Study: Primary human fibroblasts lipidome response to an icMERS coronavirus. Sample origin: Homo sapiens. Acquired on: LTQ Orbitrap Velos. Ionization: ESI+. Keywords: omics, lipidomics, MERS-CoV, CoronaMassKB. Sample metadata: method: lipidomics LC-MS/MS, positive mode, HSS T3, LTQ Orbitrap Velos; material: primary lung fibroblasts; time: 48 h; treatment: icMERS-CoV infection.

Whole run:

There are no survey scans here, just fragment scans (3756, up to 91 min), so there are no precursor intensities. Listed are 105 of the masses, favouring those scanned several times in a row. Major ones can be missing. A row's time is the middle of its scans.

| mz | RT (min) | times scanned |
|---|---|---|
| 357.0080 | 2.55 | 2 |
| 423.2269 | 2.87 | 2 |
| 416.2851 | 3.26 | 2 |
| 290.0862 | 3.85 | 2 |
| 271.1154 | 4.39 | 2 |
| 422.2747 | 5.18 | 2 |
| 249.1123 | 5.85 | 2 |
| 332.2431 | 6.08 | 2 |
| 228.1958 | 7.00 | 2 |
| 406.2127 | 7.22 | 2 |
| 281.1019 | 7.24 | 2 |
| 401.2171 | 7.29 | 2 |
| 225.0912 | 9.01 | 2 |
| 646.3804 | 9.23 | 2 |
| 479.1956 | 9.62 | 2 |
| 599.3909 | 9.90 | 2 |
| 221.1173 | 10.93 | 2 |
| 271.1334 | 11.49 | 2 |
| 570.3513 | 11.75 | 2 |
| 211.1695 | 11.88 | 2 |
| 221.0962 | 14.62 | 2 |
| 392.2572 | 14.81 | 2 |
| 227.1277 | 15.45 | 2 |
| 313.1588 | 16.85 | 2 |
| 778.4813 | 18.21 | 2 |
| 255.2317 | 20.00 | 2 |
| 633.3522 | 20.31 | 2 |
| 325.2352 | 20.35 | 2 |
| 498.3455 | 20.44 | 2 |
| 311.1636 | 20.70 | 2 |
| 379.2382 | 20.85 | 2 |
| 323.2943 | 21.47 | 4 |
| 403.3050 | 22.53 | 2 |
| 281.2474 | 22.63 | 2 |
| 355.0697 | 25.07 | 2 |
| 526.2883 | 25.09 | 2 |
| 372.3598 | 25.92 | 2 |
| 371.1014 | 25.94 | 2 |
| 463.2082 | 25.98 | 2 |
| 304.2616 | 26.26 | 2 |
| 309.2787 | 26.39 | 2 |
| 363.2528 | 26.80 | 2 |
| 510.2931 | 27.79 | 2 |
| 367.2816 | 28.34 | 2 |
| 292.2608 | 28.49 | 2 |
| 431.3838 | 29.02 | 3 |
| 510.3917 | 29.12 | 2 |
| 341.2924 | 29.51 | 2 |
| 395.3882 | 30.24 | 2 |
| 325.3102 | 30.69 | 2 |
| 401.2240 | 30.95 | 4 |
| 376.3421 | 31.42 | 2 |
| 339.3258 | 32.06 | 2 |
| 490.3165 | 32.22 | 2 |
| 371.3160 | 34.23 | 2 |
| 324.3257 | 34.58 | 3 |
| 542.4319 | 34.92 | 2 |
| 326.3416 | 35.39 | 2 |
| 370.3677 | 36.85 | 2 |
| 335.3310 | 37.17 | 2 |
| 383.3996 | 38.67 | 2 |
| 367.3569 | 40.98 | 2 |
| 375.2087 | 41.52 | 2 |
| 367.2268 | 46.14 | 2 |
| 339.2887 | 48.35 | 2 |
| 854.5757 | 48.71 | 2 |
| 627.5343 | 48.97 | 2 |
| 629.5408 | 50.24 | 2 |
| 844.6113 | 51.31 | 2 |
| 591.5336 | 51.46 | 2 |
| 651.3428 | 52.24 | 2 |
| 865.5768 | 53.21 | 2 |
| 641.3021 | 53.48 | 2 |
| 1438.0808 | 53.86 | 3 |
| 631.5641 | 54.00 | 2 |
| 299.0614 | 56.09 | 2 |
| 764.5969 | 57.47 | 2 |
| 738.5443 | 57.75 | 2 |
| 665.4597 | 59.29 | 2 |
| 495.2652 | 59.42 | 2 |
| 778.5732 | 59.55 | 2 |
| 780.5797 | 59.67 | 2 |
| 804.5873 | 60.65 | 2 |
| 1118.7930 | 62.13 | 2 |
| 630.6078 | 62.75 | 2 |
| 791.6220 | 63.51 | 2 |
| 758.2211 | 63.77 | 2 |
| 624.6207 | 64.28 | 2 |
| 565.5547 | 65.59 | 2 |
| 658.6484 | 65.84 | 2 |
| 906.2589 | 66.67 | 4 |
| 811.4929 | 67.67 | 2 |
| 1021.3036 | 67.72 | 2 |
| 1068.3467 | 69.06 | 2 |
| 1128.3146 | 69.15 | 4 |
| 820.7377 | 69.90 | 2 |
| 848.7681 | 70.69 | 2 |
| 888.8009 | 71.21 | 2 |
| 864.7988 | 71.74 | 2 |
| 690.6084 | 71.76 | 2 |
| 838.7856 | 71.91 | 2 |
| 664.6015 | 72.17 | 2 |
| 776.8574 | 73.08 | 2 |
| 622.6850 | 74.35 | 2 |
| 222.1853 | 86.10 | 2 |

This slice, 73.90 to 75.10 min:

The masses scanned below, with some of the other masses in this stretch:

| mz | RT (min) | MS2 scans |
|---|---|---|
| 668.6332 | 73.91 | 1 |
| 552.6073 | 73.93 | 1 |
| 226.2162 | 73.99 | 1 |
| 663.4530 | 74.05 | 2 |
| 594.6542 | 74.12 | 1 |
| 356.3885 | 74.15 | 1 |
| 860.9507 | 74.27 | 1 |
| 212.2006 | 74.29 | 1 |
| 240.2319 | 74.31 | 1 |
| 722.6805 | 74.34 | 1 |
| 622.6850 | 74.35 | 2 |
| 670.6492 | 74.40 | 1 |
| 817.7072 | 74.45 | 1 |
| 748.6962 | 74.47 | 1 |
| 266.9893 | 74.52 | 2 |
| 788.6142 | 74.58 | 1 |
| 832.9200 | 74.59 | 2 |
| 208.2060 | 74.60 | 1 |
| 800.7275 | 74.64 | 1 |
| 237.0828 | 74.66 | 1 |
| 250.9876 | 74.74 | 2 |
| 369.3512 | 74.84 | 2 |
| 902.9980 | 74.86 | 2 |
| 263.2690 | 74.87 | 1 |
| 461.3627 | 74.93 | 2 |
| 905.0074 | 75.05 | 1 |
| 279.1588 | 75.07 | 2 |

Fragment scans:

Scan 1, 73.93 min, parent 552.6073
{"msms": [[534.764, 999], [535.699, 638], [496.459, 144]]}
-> Best ion formula, uncertain: C37H78NO+.

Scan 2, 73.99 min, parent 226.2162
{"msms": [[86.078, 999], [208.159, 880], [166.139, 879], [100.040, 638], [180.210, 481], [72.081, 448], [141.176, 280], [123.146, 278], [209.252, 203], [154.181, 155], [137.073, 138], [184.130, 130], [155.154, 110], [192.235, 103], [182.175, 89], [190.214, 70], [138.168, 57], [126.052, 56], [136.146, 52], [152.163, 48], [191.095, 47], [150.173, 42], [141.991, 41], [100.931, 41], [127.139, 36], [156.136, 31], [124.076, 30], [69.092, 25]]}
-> Best ion formula, uncertain: C14H28NO+. This scan alone may not settle the call. Some main peaks are unassigned, so the spectrum may be mixed.

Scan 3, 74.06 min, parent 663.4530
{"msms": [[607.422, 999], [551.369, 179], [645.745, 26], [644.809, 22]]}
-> The ion is C42H64O4P+. This scan alone may not settle the call.

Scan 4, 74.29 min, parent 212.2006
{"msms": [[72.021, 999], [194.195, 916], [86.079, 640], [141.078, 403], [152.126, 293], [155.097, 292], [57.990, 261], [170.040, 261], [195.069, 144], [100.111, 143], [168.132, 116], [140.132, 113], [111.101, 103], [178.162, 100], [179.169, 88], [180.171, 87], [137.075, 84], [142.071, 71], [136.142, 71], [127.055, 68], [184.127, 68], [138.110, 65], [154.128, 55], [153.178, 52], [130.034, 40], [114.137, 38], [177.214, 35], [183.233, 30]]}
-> Best ion formula, uncertain: C13H26NO+. Some main peaks are unassigned, so the spectrum may be mixed.

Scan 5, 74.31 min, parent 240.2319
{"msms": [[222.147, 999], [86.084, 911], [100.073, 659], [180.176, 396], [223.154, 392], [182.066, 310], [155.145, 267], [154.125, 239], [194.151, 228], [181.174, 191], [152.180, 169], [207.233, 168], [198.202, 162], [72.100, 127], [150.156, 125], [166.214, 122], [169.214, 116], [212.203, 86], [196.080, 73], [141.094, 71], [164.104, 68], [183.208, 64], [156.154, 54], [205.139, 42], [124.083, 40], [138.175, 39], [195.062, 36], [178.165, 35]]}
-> Best ion formula, uncertain: C15H30NO+. Some main peaks are unassigned, so the spectrum may be mixed.

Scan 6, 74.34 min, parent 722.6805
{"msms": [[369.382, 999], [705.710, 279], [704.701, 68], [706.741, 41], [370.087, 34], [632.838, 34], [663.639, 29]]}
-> Best ion formula, uncertain: C49H88NO2+. This scan alone may not settle the call. Some main peaks are unassigned, so the spectrum may be mixed.

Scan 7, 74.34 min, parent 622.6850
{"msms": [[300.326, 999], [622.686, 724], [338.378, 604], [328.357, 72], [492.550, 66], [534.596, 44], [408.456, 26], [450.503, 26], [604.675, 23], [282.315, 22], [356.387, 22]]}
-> Best ion formula, uncertain: C42H88NO+.
Peak assignments: 300.326 = C19H42NO+ | 328.357 = C21H46NO+ | 338.378 = C23H48N+ | 492.550 = C34H70N+ | 534.596 = C37H76N+ | 622.686 = precursor

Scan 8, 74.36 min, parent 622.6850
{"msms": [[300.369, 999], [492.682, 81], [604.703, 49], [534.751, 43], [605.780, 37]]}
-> The ion is C42H88NO+. This scan alone may not settle the call. Some main peaks are unassigned, so the spectrum may be mixed.

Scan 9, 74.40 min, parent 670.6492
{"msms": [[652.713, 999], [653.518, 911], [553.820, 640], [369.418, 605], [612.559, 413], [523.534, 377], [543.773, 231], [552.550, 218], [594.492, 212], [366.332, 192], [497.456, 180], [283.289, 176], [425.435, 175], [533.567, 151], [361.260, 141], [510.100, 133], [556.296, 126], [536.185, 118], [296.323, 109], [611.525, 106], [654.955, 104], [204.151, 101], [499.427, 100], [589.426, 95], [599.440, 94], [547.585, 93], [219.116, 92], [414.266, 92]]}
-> The ion is C45H84NO2+. This scan alone may not settle the call. Some main peaks are unassigned, so the spectrum may be mixed.

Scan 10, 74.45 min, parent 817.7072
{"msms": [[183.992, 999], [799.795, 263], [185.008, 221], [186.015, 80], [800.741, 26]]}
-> Best ion formula, uncertain: C47H96N2O6P+. What was isolated is the M+2 isotope of that ion.

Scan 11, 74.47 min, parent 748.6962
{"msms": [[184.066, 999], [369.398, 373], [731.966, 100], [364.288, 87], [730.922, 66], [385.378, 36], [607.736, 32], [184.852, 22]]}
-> Best ion formula, uncertain: C51H90NO2+. Some main peaks are unassigned, so the spectrum may be mixed.

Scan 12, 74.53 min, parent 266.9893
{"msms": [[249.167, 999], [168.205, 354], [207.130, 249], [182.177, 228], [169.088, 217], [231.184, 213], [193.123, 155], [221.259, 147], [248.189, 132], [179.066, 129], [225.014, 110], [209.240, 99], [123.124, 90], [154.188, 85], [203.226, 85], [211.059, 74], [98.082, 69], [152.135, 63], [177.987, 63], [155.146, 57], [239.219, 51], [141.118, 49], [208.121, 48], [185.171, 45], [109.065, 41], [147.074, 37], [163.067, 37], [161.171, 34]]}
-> Reads as inorganic or metal-containing ion. This scan alone may not settle the call.

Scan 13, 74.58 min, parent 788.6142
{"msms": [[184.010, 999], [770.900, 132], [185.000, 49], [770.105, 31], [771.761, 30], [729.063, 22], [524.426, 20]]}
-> Best ion formula, uncertain: C44H87NO8P+.

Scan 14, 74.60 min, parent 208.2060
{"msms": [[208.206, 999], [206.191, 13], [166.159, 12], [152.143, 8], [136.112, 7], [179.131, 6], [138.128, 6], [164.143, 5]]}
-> C14H26N+; most likely C14H25N as [M+H]+. No structure assigned.
Peak assignments: 136.112 = C9H14N+ | 138.128 = C9H16N+ | 152.143 = C10H18N+ | 164.143 = C11H18N+ | 166.159 = C11H20N+ | 208.206 = precursor

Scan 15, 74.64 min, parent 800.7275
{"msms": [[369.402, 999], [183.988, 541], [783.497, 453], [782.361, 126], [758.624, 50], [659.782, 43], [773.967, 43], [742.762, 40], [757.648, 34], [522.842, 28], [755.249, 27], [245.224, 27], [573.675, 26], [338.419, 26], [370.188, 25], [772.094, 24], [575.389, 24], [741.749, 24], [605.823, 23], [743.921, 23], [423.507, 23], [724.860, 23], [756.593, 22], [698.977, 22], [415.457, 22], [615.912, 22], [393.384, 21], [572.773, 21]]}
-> Best ion formula, uncertain: C55H94NO2+. This scan alone may not settle the call. Some main peaks are unassigned, so the spectrum may be mixed.

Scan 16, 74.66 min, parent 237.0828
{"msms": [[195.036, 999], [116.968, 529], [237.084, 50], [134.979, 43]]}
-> Reads as inorganic or metal-containing ion.

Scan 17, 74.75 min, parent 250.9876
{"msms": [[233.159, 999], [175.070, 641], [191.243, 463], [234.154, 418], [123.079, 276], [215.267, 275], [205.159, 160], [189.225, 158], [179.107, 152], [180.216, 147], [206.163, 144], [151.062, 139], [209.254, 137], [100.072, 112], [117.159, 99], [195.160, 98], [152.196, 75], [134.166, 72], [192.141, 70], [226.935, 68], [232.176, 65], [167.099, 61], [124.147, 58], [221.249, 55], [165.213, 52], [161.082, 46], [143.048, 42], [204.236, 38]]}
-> Reads as inorganic or metal-containing ion. This scan alone may not settle the call.

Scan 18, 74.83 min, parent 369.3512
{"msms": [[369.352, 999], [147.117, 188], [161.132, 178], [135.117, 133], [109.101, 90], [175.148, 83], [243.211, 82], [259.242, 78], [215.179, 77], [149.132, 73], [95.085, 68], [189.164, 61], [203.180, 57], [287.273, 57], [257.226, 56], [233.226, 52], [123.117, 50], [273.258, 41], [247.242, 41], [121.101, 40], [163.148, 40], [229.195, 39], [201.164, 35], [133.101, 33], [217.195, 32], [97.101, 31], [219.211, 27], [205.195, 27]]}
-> The ion is C27H45+. Likely class: Steroids and steroid derivatives.
Peak assignments: 95.085 = C7H11+ | 97.101 = C7H13+ | 109.101 = C8H13+ | 121.101 = C9H13+ | 123.117 = C9H15+ | 133.101 = C10H13+ | 135.117 = C10H15+ | 147.117 = C11H15+ | 149.132 = C11H17+ | 161.132 = C12H17+ | 163.148 = C12H19+ | 175.148 = C13H19+ | 189.164 = C14H21+ | 201.164 = C15H21+ | 203.180 = C15H23+ | 205.195 = C15H25+ | 215.179 = C16H23+ | 217.195 = C16H25+ | 219.211 = C16H27+ | 229.195 = C17H25+ | 233.226 = C17H29+ | 243.211 = C18H27+ | 247.242 = C18H31+ | 257.226 = C19H29+ | 259.242 = C19H31+ | 273.258 = C20H33+ | 287.273 = C21H35+ | 369.352 = precursor

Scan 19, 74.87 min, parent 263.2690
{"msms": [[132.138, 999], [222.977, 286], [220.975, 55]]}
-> Best ion formula, uncertain: C14H35N2O2+.
Peak assignments: 132.138 = C7H18NO+

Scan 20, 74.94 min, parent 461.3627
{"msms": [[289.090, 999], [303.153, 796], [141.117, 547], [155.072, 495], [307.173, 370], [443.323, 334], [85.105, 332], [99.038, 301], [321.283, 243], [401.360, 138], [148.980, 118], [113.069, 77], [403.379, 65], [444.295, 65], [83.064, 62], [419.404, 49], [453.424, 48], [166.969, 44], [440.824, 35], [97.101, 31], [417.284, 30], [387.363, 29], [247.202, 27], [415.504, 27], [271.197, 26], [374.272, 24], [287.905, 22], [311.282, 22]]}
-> Best ion formula, uncertain: C29H49O4+. This scan alone may not settle the call. Some main peaks are unassigned, so the spectrum may be mixed.

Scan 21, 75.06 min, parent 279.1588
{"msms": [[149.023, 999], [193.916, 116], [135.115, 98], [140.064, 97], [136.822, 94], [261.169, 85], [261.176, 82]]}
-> C16H23O4+; most likely C16H22O4 as [M+H]+. No structure assigned. Likely class: Benzene and substituted derivatives.
Peak assignments: 149.023 = C8H5O3+

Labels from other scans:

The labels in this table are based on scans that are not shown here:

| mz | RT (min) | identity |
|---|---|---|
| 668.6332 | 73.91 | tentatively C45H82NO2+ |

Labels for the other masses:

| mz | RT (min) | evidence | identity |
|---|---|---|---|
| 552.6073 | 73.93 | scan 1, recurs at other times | tentatively C37H78NO+ (perhaps background, or a peak's tail) |
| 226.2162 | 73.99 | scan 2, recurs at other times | tentatively C14H28NO+ (the spectrum may be mixed) (perhaps background, or a peak's tail) |
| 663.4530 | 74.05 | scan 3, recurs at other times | probably C42H64O4P+ (perhaps background, or a peak's tail) |
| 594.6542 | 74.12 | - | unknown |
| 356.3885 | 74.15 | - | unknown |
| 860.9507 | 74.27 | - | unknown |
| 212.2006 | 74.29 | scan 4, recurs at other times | tentatively C13H26NO+ (the spectrum may be mixed) (perhaps background, or a peak's tail) |
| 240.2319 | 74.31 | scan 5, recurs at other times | tentatively C15H30NO+ (the spectrum may be mixed) (perhaps background, or a peak's tail) |
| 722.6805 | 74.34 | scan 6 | tentatively C49H88NO2+ (the spectrum may be mixed) |
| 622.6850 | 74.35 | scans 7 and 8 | tentatively C42H88NO+ |
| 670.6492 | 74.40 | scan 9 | probably C45H84NO2+ (the spectrum may be mixed) |
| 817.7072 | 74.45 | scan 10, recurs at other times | perhaps an isotope peak of C47H96N2O6P+ (perhaps background, or a peak's tail) |
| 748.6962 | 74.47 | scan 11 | tentatively C51H90NO2+ (the spectrum may be mixed) |
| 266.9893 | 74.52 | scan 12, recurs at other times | probably an inorganic or metal-containing ion (perhaps background, or a peak's tail) |
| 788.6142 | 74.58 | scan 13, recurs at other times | tentatively C44H87NO8P+ (perhaps background, or a peak's tail) |
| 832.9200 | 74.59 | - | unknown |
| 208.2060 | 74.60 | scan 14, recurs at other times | probably C14H25N [M+H]+ (perhaps background, or a peak's tail) |
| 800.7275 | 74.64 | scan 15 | tentatively C55H94NO2+ (the spectrum may be mixed) |
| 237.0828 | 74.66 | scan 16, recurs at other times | probably an inorganic or metal-containing ion (perhaps background, or a peak's tail) |
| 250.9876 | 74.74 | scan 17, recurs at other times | probably an inorganic or metal-containing ion (perhaps background, or a peak's tail) |
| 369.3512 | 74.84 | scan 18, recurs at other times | C27H45+ (perhaps background, or a peak's tail) |
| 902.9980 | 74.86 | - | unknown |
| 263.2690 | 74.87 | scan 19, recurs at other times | tentatively C14H35N2O2+ (perhaps background, or a peak's tail) |
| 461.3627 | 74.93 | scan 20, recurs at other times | tentatively C29H49O4+ (the spectrum may be mixed) (perhaps background, or a peak's tail) |
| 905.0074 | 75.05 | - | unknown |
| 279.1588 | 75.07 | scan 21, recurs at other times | probably C16H22O4 [M+H]+ (perhaps background, or a peak's tail) |